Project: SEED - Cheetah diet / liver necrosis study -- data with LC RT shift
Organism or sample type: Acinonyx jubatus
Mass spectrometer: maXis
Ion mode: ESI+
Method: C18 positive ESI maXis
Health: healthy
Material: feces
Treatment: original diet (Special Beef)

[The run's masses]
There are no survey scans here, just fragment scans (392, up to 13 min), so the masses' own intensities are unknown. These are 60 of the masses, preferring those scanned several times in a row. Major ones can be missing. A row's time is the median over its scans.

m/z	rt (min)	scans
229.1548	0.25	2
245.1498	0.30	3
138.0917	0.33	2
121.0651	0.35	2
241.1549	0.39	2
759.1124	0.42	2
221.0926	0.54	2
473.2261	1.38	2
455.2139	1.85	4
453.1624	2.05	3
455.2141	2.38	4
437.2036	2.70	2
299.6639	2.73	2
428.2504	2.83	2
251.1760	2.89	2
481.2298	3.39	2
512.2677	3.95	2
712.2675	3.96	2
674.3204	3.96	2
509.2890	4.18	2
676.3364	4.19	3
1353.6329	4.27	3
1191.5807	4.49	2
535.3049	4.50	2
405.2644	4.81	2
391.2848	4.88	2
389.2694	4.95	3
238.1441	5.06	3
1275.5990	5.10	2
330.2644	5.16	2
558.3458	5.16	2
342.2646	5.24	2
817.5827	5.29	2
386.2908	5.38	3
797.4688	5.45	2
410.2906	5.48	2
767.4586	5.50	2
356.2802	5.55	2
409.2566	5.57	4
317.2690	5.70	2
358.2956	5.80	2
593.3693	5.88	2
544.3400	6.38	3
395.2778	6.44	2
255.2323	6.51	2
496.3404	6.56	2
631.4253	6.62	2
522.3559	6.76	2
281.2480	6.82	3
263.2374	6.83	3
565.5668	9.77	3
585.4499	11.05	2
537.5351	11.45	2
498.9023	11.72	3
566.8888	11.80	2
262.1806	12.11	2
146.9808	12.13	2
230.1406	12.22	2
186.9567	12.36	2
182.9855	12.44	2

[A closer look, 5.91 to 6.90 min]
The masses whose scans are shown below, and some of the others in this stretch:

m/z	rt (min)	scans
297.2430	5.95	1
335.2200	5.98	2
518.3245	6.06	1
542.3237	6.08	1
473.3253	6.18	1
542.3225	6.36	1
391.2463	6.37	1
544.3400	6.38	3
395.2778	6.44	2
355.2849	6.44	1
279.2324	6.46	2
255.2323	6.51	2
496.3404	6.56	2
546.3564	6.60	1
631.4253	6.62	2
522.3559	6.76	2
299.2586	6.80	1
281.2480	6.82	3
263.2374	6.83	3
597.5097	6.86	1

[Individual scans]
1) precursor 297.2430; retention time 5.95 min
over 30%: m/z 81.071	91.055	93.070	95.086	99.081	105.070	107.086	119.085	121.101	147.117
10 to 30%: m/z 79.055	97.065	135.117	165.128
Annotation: The ion is C18H33O3+. Estimated probability 1.00.
Peak formulas, by exact mass:
m/z 79.055 C6H7+
m/z 91.055 C7H7+
m/z 93.070 C7H9+
m/z 95.086 C7H11+
m/z 97.065 C6H9O+
m/z 99.081 C6H11O+
m/z 105.070 C8H9+
m/z 107.086 C8H11+
m/z 121.101 C9H13+
m/z 135.117 C10H15+
m/z 147.117 C11H15+
m/z 165.128 C11H17O+

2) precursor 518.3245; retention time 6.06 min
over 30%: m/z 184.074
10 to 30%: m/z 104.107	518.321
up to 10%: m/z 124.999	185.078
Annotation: lysophosphatidylcholine; LPC 18:3; C26H48NO7P; [M+H]+.
Peak formulas, by exact mass:
m/z 104.107 C5H14NO+
m/z 124.999 C2H6O4P+
m/z 184.074 C5H15NO4P+
m/z 518.321 C26H49NO7P+ (precursor)

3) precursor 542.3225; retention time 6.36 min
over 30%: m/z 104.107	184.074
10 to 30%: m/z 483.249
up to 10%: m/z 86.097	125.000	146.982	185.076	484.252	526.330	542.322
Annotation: Best ion formula, uncertain: C26H50NNaO7P+. Estimated probability 0.87. Class: Glycerophospholipids.
Peak formulas, by exact mass:
m/z 86.097 C5H12N+
m/z 104.107 C5H14NO+
m/z 146.982 C2H5NaO4P+
m/z 483.249 C23H41NaO7P+
m/z 542.322 C26H50NNaO7P+ (precursor)

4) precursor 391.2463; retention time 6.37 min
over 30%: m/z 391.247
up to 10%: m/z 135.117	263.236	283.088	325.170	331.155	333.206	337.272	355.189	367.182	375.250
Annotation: Best ion formula, uncertain: C21H36NaO5+.

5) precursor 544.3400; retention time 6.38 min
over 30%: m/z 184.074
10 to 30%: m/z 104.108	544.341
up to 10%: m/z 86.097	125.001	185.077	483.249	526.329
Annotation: LPC 20:4, C28H50NO7P, [M+H]+; lysophosphatidylcholine by its class-specific fragments.
Peak formulas, by exact mass:
m/z 86.097 C5H12N+
m/z 104.108 C5H14NO+
m/z 125.001 C2H6O4P+
m/z 184.074 C5H15NO4P+
m/z 544.341 C28H51NO7P+ (precursor)

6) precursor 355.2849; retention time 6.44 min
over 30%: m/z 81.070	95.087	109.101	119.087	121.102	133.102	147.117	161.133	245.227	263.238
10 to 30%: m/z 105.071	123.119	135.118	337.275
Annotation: Ion C21H39O4+, likely [M+H]+ of C21H38O4; structure open. Estimated probability 0.98. Class: Fatty Acyls.
Peak formulas, by exact mass:
m/z 81.070 C6H9+
m/z 95.087 C7H11+
m/z 105.071 C8H9+
m/z 109.101 C8H13+
m/z 121.102 C9H13+
m/z 133.102 C10H13+
m/z 135.118 C10H15+
m/z 147.117 C11H15+
m/z 161.133 C12H17+
m/z 245.227 C18H29+
m/z 263.238 C18H31O+
m/z 337.275 C21H37O3+

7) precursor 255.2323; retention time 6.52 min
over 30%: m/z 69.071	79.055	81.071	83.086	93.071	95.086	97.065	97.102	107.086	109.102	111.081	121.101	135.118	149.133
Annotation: The ion is C16H31O2+. Estimated probability 1.00.
Peak formulas, by exact mass:
m/z 79.055 C6H7+
m/z 81.071 C6H9+
m/z 83.086 C6H11+
m/z 93.071 C7H9+
m/z 95.086 C7H11+
m/z 97.065 C6H9O+
m/z 97.102 C7H13+
m/z 107.086 C8H11+
m/z 109.102 C8H13+
m/z 111.081 C7H11O+
m/z 121.101 C9H13+
m/z 135.118 C10H15+

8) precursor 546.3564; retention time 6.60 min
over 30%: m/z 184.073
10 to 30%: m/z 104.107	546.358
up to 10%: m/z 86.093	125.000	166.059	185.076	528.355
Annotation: Lipid: LPC 20:3 (C28H52NO7P, [M+H]+).
Peak formulas, by exact mass:
m/z 104.107 C5H14NO+
m/z 125.000 C2H6O4P+
m/z 184.073 C5H15NO4P+
m/z 546.358 C28H53NO7P+ (precursor)

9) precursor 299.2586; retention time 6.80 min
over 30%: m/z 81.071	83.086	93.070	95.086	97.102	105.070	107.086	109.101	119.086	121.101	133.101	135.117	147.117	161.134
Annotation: Tentatively the lipid FA 18:1;O (C18H34O3, [M+H]+). Estimated probability 0.51.
Peak formulas, by exact mass:
m/z 81.071 C6H9+
m/z 83.086 C6H11+
m/z 93.070 C7H9+
m/z 95.086 C7H11+
m/z 97.102 C7H13+
m/z 105.070 C8H9+
m/z 107.086 C8H11+
m/z 109.101 C8H13+
m/z 119.086 C9H11+
m/z 121.101 C9H13+
m/z 133.101 C10H13+
m/z 135.117 C10H15+
m/z 147.117 C11H15+
m/z 161.134 C12H17+

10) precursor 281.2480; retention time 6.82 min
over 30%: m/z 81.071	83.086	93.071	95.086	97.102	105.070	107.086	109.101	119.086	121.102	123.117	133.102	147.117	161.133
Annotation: Comes out with scan 9, and together they fit one molecule, C18H34O3, as [M+H]+ there and [M+H-H2O]+ here. That would make the ion C18H33O2+.
Peak formulas, by exact mass:
m/z 81.071 C6H9+
m/z 83.086 C6H11+
m/z 93.071 C7H9+
m/z 95.086 C7H11+
m/z 97.102 C7H13+
m/z 105.070 C8H9+
m/z 107.086 C8H11+
m/z 109.101 C8H13+
m/z 119.086 C9H11+
m/z 121.102 C9H13+
m/z 123.117 C9H15+
m/z 133.102 C10H13+
m/z 147.117 C11H15+

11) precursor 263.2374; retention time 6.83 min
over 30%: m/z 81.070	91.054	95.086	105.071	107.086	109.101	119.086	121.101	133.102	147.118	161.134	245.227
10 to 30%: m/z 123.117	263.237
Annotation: Elutes with scan 9, and together they fit one molecule, C18H34O3, as [M+H]+ there and [M+H-2H2O]+ here. That would make the ion C18H31O+.
Peak formulas, by exact mass:
m/z 81.070 C6H9+
m/z 91.054 C7H7+
m/z 95.086 C7H11+
m/z 105.071 C8H9+
m/z 107.086 C8H11+
m/z 109.101 C8H13+
m/z 119.086 C9H11+
m/z 121.101 C9H13+
m/z 123.117 C9H15+
m/z 133.102 C10H13+
m/z 147.118 C11H15+
m/z 161.134 C12H17+
m/z 245.227 C18H29+
m/z 263.237 C18H31O+ (precursor)

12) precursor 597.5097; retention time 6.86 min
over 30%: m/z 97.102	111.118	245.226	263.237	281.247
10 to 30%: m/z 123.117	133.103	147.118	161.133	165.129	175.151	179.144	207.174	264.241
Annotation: Comes out with scan 9, and the two masses fit one molecule, C18H34O3, as [M+H]+ there and [2M+H]+ here. That would make the ion C36H69O6+.
Peak formulas, by exact mass:
m/z 97.102 C7H13+
m/z 111.118 C8H15+
m/z 123.117 C9H15+
m/z 147.118 C11H15+
m/z 161.133 C12H17+
m/z 165.129 C11H17O+
m/z 179.144 C12H19O+
m/z 263.237 C18H31O+

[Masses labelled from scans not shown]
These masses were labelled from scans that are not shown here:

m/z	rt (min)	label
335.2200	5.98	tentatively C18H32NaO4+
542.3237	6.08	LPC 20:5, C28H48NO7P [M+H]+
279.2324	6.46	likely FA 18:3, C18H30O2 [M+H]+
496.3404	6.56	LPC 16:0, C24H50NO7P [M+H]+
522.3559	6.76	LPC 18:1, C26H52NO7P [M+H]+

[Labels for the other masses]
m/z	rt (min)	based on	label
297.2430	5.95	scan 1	C18H33O3+
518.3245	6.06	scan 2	LPC 18:3, C26H48NO7P [M+H]+
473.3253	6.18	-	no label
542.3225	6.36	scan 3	tentatively C26H50NNaO7P+
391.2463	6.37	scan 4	tentatively C21H36NaO5+
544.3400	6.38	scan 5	LPC 20:4, C28H50NO7P [M+H]+
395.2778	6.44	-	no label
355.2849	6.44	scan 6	probably C21H38O4 [M+H]+
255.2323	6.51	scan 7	C16H31O2+
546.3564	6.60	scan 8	LPC 20:3, C28H52NO7P [M+H]+
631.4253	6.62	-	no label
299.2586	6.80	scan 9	tentatively FA 18:1;O, C18H34O3 [M+H]+
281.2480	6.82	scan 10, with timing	probably [M+H-H2O]+ of the molecule that gives 299.2586 (tentatively FA 18:1;O)
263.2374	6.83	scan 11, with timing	probably [M+H-2H2O]+ of the molecule that gives 299.2586 (tentatively FA 18:1;O)
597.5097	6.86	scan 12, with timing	probably [2M+H]+ of the molecule that gives 299.2586 (tentatively FA 18:1;O)

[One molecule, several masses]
- At 6.80 min, 4 masses probably come from one molecule, tentatively FA 18:1;O (C18H34O3): 299.2586 [M+H]+, 281.2480 [M+H-H2O]+, 263.2374 [M+H-2H2O]+ and 597.5097 [2M+H]+.